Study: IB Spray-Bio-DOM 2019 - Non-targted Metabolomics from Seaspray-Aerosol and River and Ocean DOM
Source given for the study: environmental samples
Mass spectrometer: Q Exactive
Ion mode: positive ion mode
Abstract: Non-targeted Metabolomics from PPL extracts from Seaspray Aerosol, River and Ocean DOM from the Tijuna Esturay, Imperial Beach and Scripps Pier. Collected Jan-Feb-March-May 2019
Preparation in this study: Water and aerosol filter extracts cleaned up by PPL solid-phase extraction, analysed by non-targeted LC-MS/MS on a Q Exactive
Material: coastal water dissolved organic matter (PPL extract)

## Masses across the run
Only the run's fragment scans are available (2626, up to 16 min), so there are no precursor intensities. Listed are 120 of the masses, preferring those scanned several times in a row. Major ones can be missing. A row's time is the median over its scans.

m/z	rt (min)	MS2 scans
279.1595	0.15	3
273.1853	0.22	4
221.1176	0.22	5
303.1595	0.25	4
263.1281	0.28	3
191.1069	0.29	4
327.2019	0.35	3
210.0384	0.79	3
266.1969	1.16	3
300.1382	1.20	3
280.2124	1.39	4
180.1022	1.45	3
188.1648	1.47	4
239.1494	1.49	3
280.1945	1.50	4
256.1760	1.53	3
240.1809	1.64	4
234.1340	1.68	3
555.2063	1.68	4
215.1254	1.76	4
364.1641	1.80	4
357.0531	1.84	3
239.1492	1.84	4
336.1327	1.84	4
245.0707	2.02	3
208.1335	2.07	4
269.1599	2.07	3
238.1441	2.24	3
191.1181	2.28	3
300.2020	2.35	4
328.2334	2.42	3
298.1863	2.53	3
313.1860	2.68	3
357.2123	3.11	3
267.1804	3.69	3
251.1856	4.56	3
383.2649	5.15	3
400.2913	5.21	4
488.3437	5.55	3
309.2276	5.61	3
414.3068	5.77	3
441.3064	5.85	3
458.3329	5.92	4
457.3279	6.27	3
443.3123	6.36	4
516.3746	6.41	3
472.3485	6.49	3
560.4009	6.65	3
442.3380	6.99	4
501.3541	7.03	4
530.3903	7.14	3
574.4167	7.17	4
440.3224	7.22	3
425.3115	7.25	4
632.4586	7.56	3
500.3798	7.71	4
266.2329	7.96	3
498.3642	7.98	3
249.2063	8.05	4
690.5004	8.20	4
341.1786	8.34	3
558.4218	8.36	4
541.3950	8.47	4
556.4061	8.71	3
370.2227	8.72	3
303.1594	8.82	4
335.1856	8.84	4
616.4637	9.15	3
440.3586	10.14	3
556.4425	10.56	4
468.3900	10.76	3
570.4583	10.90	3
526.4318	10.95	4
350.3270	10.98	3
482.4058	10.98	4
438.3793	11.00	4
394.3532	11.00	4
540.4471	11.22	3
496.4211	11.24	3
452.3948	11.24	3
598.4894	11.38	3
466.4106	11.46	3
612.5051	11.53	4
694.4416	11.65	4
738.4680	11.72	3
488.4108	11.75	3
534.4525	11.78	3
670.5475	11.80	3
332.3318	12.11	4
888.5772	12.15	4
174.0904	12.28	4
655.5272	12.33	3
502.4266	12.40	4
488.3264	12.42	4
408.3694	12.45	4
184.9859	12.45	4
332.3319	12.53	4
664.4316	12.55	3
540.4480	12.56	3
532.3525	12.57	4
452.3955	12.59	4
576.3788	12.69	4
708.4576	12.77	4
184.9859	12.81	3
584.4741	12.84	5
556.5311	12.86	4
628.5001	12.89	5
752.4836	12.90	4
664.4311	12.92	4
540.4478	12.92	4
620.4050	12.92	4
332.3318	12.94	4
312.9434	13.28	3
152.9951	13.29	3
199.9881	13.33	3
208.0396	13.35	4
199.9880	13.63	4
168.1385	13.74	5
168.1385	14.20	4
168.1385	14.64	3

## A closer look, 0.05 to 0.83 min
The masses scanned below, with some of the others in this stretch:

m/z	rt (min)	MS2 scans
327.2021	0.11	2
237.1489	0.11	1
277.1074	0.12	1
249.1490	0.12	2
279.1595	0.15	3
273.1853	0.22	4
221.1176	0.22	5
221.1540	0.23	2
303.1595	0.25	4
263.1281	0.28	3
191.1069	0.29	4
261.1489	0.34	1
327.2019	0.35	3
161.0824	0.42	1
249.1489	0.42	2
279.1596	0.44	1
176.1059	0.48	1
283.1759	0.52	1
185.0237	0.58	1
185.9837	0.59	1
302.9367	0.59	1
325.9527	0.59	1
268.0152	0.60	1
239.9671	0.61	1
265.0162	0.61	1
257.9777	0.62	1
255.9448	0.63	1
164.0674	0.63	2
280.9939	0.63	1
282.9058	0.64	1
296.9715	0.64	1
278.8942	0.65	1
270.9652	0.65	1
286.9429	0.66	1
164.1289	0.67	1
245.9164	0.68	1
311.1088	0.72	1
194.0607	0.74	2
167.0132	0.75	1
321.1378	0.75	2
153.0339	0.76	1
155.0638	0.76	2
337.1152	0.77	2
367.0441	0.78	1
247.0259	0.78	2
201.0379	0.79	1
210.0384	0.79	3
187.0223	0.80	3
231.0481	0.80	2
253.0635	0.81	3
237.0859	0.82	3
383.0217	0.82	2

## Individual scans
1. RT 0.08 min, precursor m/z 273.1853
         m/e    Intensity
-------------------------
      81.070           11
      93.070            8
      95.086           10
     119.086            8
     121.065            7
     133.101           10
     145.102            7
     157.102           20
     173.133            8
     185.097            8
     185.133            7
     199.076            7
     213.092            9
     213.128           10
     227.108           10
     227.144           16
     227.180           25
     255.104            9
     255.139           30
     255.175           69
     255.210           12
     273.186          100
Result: Ion formula C18H25O2+; adduct and structure open. Estimated probability 1.00.
Peaks:
- 81.070: C6H9+ (C12H16O2 lost)
- 93.070: C7H9+ (C11H16O2 lost)
- 95.086: C7H11+ (C11H14O2 lost)
- 119.086: C9H11+ (C9H14O2 lost)
- 121.065: C8H9O+ (C10H16O lost)
- 133.101: C10H13+ (C8H12O2 lost)
- 145.102: C11H13+ (C7H12O2 lost)
- 157.102: C12H13+ (C6H12O2 lost)
- 173.133: C13H17+ (C5H8O2 lost)
- 185.097: C13H13O+ (C5H12O lost)
- 185.133: C14H17+ (C4H8O2 lost)
- 213.128: C15H17O+ (C3H8O lost)
- 227.144: C16H19O+ (C2H6O lost)
- 227.180: C17H23+ (CH2O2 lost)
- 255.175: C18H23O+ (H2O lost)
- 273.186: C18H25O2+ (precursor)

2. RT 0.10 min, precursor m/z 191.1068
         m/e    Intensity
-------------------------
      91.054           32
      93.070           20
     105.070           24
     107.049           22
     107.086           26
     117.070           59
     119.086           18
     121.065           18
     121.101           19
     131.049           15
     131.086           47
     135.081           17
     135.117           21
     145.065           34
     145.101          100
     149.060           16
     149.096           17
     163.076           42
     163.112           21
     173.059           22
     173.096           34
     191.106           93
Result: Ion formula C12H15O2+; adduct and structure open. Estimated probability 1.00.
Peaks:
- 91.054: C7H7+ (C5H8O2 lost)
- 93.070: C7H9+ (C5H6O2 lost)
- 105.070: C8H9+ (C4H6O2 lost)
- 107.049: C7H7O+ (C5H8O lost)
- 107.086: C8H11+ (C4H4O2 lost)
- 117.070: C9H9+ (C3H6O2 lost)
- 119.086: C9H11+ (C3H4O2 lost)
- 121.065: C8H9O+ (C4H6O lost)
- 121.101: C9H13+ (C3H2O2 lost)
- 131.049: C9H7O+ (C3H8O lost)
- 131.086: C10H11+ (C2H4O2 lost)
- 135.081: C9H11O+ (C3H4O lost)
- 135.117: C10H15+ (C2O2 lost)
- 145.065: C10H9O+ (C2H6O lost)
- 145.101: C11H13+ (CH2O2 lost)
- 149.060: C9H9O2+ (C3H6 lost)
- 149.096: C10H13O+ (C2H2O lost)
- 163.076: C10H11O2+ (C2H4 lost)
- 163.112: C11H15O+ (CO lost)
- 173.096: C12H13O+ (H2O lost)
- 191.106: C12H15O2+ (precursor)

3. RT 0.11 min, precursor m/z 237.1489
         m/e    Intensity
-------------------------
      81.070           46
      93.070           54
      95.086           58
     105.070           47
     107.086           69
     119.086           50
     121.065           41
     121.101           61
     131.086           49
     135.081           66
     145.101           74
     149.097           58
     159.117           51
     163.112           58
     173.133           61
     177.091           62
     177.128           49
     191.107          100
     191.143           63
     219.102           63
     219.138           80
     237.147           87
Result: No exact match. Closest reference: Damsin, C=C1C(=O)OC2C1CCC(C)C1CCC(=O)C12C ([M+H]+ 249.1485), shifted by -12.0000 (-C). Ion C14H21O3+, neutral C14H20O3. The scaffold is a hypothesis.
Peaks:
- 81.070: C6H9+ (C8H12O3 lost)
- 93.070: C7H9+ (C7H12O3 lost)
- 95.086: C7H11+ (C7H10O3 lost)
- 105.070: C8H9+ (C6H12O3 lost)
- 107.086: C8H11+ (C6H10O3 lost)
- 119.086: C9H11+ (C5H10O3 lost)
- 121.065: C8H9O+ (C6H12O2 lost)
- 121.101: C9H13+ (C5H8O3 lost)
- 131.086: C10H11+ (C4H10O3 lost)
- 135.081: C9H11O+ (C5H10O2 lost)
- 145.101: C11H13+ (C3H8O3 lost)
- 149.097: C10H13O+ (C4H8O2 lost)
- 159.117: C12H15+ (C2H6O3 lost)
- 163.112: C11H15O+ (C3H6O2 lost)
- 173.133: C13H17+ (CH2O2 + H2O lost)
- 177.091: C11H13O2+ (C3H8O lost)
- 177.128: C12H17O+ (C2H4O2 lost)
- 191.107: C12H15O2+ (C2H6O lost)
- 191.143: C13H19O+ (CH2O2 lost)
- 219.138: C14H19O2+ (H2O lost)
- 237.147: C14H21O3+ (precursor)

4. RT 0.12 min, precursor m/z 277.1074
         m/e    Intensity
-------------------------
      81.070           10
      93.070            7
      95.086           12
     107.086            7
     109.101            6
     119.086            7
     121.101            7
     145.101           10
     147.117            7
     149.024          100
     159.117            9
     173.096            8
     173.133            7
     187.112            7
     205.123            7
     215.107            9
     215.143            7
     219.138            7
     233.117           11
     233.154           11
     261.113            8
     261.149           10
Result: Ion formula C15H17O5+; adduct and structure open. Estimated probability 0.98.
Peaks:
- 81.070: C6H9+ (C9H8O5 lost)
- 93.070: C7H9+ (C8H8O5 lost)
- 95.086: C7H11+ (C8H6O5 lost)
- 107.086: C8H11+ (C7H6O5 lost)
- 109.101: C8H13+ (C7H4O5 lost)
- 119.086: C9H11+ (C6H6O5 lost)
- 121.101: C9H13+ (C6H4O5 lost)
- 145.101: C11H13+ (C4H4O5 lost)
- 147.117: C11H15+ (C4H2O5 lost)
- 149.024: C8H5O3+ (C7H12O2 lost)
- 159.117: C12H15+ (C3H2O5 lost)
- 173.096: C12H13O+ (C3H4O4 lost)
- 187.112: C13H15O+ (C2H2O4 lost)
- 205.123: C13H17O2+ (C2O3 lost)
- 215.107: C14H15O2+ (CH2O3 lost)
- 233.117: C14H17O3+ (CO2 lost)

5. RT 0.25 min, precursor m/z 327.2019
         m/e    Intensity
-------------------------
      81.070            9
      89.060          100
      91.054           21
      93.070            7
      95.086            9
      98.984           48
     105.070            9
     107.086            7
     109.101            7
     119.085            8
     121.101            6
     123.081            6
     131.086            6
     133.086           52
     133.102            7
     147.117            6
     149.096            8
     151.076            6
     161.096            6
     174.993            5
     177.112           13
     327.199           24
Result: [M+H]+ of C14H30O8; best candidate, uncertain: heptaethylene glycol, OCCOCCOCCOCCOCCOCCOCCO. Estimated probability 0.61. Class: Organooxygen compounds.
Structure candidates for C14H30O8 [M+H]+, most likely first:
- heptaethylene glycol, OCCOCCOCCOCCOCCOCCOCCO: 0.61
- none of these: 0.39
Peaks:
- 81.070: C6H9+
- 89.060: C4H9O2+
- 91.054: C7H7+
- 93.070: C7H9+
- 95.086: C7H11+
- 105.070: C8H9+
- 107.086: C8H11+
- 109.101: C8H13+
- 119.085: C9H11+
- 121.101: C9H13+
- 123.081: C8H11O+
- 131.086: C10H11+
- 133.086: C6H13O3+ (C8H18O5 lost)
- 133.102: C10H13+
- 147.117: C11H15+
- 149.096: C10H13O+
- 151.076: C9H11O2+
- 161.096: C11H13O+
- 177.112: C8H17O4+ (C6H14O4 lost)
- 327.199: C14H31O8+ (precursor)

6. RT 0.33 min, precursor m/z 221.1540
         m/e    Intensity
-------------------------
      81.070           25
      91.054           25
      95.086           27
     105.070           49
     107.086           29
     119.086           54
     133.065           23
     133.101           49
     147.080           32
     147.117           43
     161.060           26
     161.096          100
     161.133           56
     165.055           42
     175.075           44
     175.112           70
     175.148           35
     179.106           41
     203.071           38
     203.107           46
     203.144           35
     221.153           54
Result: Ion formula C14H21O2+; adduct and structure open. This scan alone may not settle the call. Estimated probability 0.98.
Peaks:
- 81.070: C6H9+ (C8H12O2 lost)
- 91.054: C7H7+ (C7H14O2 lost)
- 95.086: C7H11+ (C7H10O2 lost)
- 105.070: C8H9+ (C6H12O2 lost)
- 107.086: C8H11+ (C6H10O2 lost)
- 119.086: C9H11+ (C5H10O2 lost)
- 133.065: C9H9O+ (C5H12O lost)
- 133.101: C10H13+ (C4H8O2 lost)
- 147.080: C10H11O+ (C4H10O lost)
- 147.117: C11H15+ (C3H6O2 lost)
- 161.096: C11H13O+ (C3H8O lost)
- 161.133: C12H17+ (C2H4O2 lost)
- 175.112: C12H15O+ (C2H6O lost)
- 175.148: C13H19+ (CH2O2 lost)
- 179.106: C11H15O2+ (C3H6 lost)
- 203.144: C14H19O+ (H2O lost)
- 221.153: C14H21O2+ (precursor)

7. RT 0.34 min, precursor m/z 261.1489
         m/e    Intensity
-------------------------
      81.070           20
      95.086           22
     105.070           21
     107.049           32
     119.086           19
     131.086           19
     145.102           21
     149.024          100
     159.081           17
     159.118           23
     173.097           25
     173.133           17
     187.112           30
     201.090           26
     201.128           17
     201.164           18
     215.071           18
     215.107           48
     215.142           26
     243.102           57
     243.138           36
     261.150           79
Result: Ion formula C16H21O3+; adduct and structure open. Estimated probability 1.00.
Peaks:
- 81.070: C6H9+ (C10H12O3 lost)
- 95.086: C7H11+ (C9H10O3 lost)
- 105.070: C8H9+ (C8H12O3 lost)
- 107.049: C7H7O+ (C9H14O2 lost)
- 119.086: C9H11+ (C7H10O3 lost)
- 131.086: C10H11+ (C6H10O3 lost)
- 145.102: C11H13+ (C5H8O3 lost)
- 149.024: C8H5O3+ (C8H16 lost)
- 159.081: C11H11O+ (C5H10O2 lost)
- 159.118: C12H15+ (C4H6O3 lost)
- 173.097: C12H13O+ (C4H8O2 lost)
- 173.133: C13H17+ (C3H4O3 lost)
- 187.112: C13H15O+ (C3H6O2 lost)
- 201.128: C14H17O+ (C2H4O2 lost)
- 215.107: C14H15O2+ (C2H6O lost)
- 215.142: C15H19O+ (CH2O2 lost)
- 243.138: C16H19O2+ (H2O lost)
- 261.150: C16H21O3+ (precursor)

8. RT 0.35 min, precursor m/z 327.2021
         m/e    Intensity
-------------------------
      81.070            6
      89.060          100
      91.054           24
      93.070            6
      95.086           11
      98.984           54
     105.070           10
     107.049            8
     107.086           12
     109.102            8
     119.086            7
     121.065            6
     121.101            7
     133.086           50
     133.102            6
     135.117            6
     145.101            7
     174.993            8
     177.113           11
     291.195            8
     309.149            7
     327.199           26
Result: [M+H]+ of C14H30O8; best candidate, uncertain: heptaethylene glycol, OCCOCCOCCOCCOCCOCCOCCO. Estimated probability 0.61.
Structure candidates for C14H30O8 [M+H]+, most likely first:
- heptaethylene glycol, OCCOCCOCCOCCOCCOCCOCCO: 0.61
- none of these: 0.39
Peaks:
- 81.070: C6H9+
- 89.060: C4H9O2+
- 91.054: C7H7+
- 93.070: C7H9+
- 95.086: C7H11+
- 105.070: C8H9+
- 107.049: C7H7O+
- 107.086: C8H11+
- 109.102: C8H13+
- 119.086: C9H11+
- 121.065: C8H9O+
- 121.101: C9H13+
- 133.086: C6H13O3+ (C8H18O5 lost)
- 133.102: C10H13+
- 135.117: C10H15+
- 145.101: C11H13+
- 177.113: C8H17O4+ (C6H14O4 lost)
- 327.199: C14H31O8+ (precursor)

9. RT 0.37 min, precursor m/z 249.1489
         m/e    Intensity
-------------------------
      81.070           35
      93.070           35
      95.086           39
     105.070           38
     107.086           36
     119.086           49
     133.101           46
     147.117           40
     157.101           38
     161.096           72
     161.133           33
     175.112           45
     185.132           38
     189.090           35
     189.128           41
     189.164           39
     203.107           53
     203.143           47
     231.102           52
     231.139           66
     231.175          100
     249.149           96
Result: C15H21O3+; most likely C15H20O3 as [M+H]+. No structure assigned. Estimated probability 0.92. Class: Prenol lipids.
Peaks:
- 81.070: C6H9+ (C9H12O3 lost)
- 93.070: C7H9+ (C8H12O3 lost)
- 95.086: C7H11+ (C8H10O3 lost)
- 105.070: C8H9+ (C7H12O3 lost)
- 107.086: C8H11+ (C7H10O3 lost)
- 119.086: C9H11+ (C6H10O3 lost)
- 133.101: C10H13+ (C5H8O3 lost)
- 147.117: C11H15+ (C4H6O3 lost)
- 157.101: C12H13+ (C3H8O3 lost)
- 161.096: C11H13O+ (C4H8O2 lost)
- 161.133: C12H17+ (C3H4O3 lost)
- 175.112: C12H15O+ (C3H6O2 lost)
- 185.132: C14H17+ (CH2O2 + H2O lost)
- 189.090: C12H13O2+ (C3H8O lost)
- 189.128: C13H17O+ (C2H4O2 lost)
- 203.107: C13H15O2+ (C2H6O lost)
- 203.143: C14H19O+ (CH2O2 lost)
- 231.139: C15H19O2+ (H2O lost)
- 249.149: C15H21O3+ (precursor)

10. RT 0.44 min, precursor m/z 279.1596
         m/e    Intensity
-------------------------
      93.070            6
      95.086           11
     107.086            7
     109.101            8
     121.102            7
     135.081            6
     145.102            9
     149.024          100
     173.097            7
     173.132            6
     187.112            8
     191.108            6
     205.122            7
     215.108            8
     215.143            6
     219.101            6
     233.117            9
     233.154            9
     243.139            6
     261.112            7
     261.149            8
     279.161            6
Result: C16H23O4+; most likely C16H22O4 as [M+H]+. No structure assigned. Estimated probability 1.00. Class: Benzene and substituted derivatives.
Structure candidates for C16H22O4 [M+H]+, most likely first:
- Dibutyl phthalate, CCCCOC(=O)c1ccccc1C(=O)OCCCC: 0.27
- Diisobutyl phthalate, CC(C)COC(=O)c1ccccc1C(=O)OCC(C)C: 0.07
- Octyl hydrogen phthalate, CCCCCCCCOC(=O)c1ccccc1C(=O)O: 0.04
- MEHP, CCCCC(CC)COC(=O)c1ccccc1C(=O)O: 0.04
- Di-tert-butyl phthalate, CC(C)(C)OC(=O)c1ccccc1C(=O)OC(C)(C)C: 0.04
- none of these: 0.54
Peaks:
- 93.070: C7H9+ (C9H14O4 lost)
- 95.086: C7H11+ (C9H12O4 lost)
- 107.086: C8H11+ (C8H12O4 lost)
- 109.101: C8H13+ (C8H10O4 lost)
- 121.102: C9H13+ (C7H10O4 lost)
- 135.081: C9H11O+ (C7H12O3 lost)
- 145.102: C11H13+ (C5H10O4 lost)
- 149.024: C8H5O3+ (C8H18O lost)
- 173.097: C12H13O+ (C4H10O3 lost)
- 173.132: C13H17+ (C3H6O4 lost)
- 187.112: C13H15O+ (C3H8O3 lost)
- 191.108: C12H15O2+ (C4H8O2 lost)
- 205.122: C13H17O2+ (C3H6O2 lost)
- 215.143: C15H19O+ (CH2O2 + H2O lost)
- 219.101: C13H15O3+ (C3H8O lost)
- 233.117: C14H17O3+ (C2H6O lost)
- 233.154: C15H21O2+ (CH2O2 lost)
- 261.149: C16H21O3+ (H2O lost)
- 279.161: C16H23O4+ (precursor)

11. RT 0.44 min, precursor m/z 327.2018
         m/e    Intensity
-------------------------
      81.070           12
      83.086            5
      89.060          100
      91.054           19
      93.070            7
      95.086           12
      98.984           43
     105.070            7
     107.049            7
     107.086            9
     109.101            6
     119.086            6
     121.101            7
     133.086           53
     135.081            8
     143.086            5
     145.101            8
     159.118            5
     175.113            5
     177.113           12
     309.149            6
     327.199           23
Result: [M+H]+ of C14H30O8; best candidate, uncertain: heptaethylene glycol, OCCOCCOCCOCCOCCOCCOCCO. Estimated probability 0.61.
Structure candidates for C14H30O8 [M+H]+, most likely first:
- heptaethylene glycol, OCCOCCOCCOCCOCCOCCOCCO: 0.61
- none of these: 0.39
Peaks:
- 81.070: C6H9+
- 83.086: C6H11+
- 89.060: C4H9O2+
- 91.054: C7H7+
- 93.070: C7H9+
- 95.086: C7H11+
- 105.070: C8H9+
- 107.049: C7H7O+
- 107.086: C8H11+
- 109.101: C8H13+
- 119.086: C9H11+
- 121.101: C9H13+
- 133.086: C6H13O3+ (C8H18O5 lost)
- 135.081: C9H11O+
- 143.086: C11H11+
- 145.101: C11H13+
- 159.118: C12H15+
- 175.113: C12H15O+
- 177.113: C8H17O4+ (C6H14O4 lost)
- 327.199: C14H31O8+ (precursor)

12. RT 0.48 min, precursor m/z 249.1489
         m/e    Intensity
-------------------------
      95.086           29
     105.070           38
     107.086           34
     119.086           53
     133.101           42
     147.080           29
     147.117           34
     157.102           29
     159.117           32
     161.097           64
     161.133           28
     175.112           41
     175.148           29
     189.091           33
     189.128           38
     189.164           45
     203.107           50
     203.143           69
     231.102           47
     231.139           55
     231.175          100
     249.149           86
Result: C15H21O3+; most likely C15H20O3 as [M+H]+. No structure assigned. Estimated probability 0.93. Class: Prenol lipids.
Peaks:
- 95.086: C7H11+ (C8H10O3 lost)
- 105.070: C8H9+ (C7H12O3 lost)
- 107.086: C8H11+ (C7H10O3 lost)
- 119.086: C9H11+ (C6H10O3 lost)
- 133.101: C10H13+ (C5H8O3 lost)
- 147.080: C10H11O+ (C5H10O2 lost)
- 147.117: C11H15+ (C4H6O3 lost)
- 157.102: C12H13+ (C3H8O3 lost)
- 159.117: C12H15+ (C3H6O3 lost)
- 161.097: C11H13O+ (C4H8O2 lost)
- 161.133: C12H17+ (C3H4O3 lost)
- 175.112: C12H15O+ (C3H6O2 lost)
- 175.148: C13H19+ (C2H2O3 lost)
- 189.091: C12H13O2+ (C3H8O lost)
- 189.128: C13H17O+ (C2H4O2 lost)
- 203.107: C13H15O2+ (C2H6O lost)
- 203.143: C14H19O+ (CH2O2 lost)
- 231.139: C15H19O2+ (H2O lost)
- 249.149: C15H21O3+ (precursor)

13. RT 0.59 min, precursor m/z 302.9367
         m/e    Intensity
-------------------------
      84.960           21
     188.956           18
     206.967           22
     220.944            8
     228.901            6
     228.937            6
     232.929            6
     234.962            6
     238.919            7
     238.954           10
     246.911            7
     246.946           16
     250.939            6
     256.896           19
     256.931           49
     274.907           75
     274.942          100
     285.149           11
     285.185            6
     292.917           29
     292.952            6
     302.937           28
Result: Reads as inorganic or metal-containing ion. Estimated probability 0.65.

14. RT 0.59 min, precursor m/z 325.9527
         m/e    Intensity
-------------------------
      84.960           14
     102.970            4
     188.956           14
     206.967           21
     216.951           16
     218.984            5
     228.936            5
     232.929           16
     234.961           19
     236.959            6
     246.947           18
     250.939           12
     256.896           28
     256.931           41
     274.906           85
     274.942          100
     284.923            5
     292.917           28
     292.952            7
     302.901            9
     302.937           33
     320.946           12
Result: Reads as inorganic or metal-containing ion. Estimated probability 0.80.

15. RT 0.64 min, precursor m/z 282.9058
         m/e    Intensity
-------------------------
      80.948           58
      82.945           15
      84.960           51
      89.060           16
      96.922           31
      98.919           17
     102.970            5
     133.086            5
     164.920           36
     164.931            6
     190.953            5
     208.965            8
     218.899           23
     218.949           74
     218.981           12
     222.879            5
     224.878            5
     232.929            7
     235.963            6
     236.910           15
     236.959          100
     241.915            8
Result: Reads as inorganic or metal-containing ion. Estimated probability 0.80.

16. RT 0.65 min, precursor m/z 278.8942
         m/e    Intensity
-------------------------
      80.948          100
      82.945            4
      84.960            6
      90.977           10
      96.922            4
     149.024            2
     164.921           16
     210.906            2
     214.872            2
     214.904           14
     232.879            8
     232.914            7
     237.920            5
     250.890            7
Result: Reads as inorganic or metal-containing ion. Estimated probability 0.80.

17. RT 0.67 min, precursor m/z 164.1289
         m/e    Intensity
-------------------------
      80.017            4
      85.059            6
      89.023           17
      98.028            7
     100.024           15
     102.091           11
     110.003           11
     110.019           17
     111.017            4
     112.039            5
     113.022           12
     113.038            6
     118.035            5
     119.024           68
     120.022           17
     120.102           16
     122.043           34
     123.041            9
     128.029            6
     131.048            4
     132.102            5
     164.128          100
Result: Ion formula probably C7H18NO3+. This scan alone may not settle the call. Much of the strong signal is not assigned to this ion.

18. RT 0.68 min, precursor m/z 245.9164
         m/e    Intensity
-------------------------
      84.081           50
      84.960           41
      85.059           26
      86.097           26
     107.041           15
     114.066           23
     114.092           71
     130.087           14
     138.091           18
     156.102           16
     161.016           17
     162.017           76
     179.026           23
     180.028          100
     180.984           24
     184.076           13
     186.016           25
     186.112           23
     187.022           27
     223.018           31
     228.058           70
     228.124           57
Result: Not annotated.

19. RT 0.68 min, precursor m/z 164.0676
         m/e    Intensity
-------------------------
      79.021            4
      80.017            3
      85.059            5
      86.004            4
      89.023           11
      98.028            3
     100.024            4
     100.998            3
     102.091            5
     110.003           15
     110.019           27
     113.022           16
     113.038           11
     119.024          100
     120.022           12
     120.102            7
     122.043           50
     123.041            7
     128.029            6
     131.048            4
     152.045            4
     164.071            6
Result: Unknown.

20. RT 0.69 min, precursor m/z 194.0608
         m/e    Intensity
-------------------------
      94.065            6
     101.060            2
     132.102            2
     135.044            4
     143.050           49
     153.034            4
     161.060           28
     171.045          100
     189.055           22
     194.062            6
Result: Probably not a sample metabolite as such: calcium adduct ion, CaC7H12N3O+. Estimated probability 0.75.

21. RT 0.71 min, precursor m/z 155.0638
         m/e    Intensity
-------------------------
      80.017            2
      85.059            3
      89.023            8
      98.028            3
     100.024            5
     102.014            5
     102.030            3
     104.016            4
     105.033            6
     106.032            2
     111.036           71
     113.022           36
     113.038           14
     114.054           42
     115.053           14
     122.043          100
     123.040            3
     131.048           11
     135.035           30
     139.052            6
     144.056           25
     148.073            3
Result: No annotation.

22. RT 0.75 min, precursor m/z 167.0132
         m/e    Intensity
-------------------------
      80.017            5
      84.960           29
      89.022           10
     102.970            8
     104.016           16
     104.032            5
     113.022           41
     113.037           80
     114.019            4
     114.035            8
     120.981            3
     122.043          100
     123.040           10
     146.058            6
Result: Probably not a sample metabolite as such: calcium adduct ion, CaC5H7N2O2+. This scan alone may not settle the call. Estimated probability 0.82.

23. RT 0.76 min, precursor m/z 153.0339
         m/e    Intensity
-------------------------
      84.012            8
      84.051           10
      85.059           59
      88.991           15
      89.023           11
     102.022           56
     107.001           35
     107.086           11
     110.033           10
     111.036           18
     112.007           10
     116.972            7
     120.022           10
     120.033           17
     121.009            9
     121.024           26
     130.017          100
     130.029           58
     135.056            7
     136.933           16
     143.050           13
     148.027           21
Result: No confident match or formula.

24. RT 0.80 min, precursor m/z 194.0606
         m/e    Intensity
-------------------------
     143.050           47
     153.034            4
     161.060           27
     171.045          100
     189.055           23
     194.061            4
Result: Probably not a sample metabolite as such: calcium adduct ion, CaC7H12N3O+. Estimated probability 0.75.

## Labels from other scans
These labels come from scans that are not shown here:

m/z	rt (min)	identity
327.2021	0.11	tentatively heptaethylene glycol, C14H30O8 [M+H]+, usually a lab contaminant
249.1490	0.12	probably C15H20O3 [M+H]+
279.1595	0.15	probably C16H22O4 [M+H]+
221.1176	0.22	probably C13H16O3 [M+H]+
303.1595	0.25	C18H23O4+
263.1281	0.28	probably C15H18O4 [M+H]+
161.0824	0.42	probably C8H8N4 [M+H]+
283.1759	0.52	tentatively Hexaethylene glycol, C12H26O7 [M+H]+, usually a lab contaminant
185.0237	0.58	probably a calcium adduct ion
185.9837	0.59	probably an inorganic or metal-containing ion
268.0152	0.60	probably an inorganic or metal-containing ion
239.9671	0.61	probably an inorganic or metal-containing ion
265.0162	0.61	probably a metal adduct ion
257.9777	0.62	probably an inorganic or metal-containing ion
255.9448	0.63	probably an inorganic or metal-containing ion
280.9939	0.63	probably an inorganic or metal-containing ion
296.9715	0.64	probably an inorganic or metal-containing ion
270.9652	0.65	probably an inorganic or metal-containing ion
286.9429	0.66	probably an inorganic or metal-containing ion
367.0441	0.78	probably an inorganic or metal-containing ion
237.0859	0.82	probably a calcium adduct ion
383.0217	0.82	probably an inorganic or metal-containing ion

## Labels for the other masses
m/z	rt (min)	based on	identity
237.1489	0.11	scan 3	probably C14H20O3 [M+H]+
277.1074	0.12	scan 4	C15H17O5+
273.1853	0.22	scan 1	C18H25O2+
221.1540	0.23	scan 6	probably C14H21O2+
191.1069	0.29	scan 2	C12H15O2+
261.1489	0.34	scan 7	C16H21O3+
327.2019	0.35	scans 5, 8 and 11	tentatively heptaethylene glycol, C14H30O8 [M+H]+, usually a lab contaminant
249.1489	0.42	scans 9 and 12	probably C15H20O3 [M+H]+
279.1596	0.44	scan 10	probably C16H22O4 [M+H]+
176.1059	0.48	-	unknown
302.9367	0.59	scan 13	probably an inorganic or metal-containing ion
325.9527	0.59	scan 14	probably an inorganic or metal-containing ion
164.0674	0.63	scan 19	unknown
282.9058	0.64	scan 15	probably an inorganic or metal-containing ion
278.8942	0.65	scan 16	probably an inorganic or metal-containing ion
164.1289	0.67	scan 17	tentatively C7H18NO3+ (the spectrum may be mixed)
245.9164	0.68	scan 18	unknown
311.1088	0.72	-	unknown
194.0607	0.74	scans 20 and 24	probably a calcium adduct ion
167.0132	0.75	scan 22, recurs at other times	probably a calcium adduct ion (perhaps background, or a peak's tail)
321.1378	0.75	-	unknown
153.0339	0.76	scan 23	unknown
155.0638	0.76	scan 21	unknown
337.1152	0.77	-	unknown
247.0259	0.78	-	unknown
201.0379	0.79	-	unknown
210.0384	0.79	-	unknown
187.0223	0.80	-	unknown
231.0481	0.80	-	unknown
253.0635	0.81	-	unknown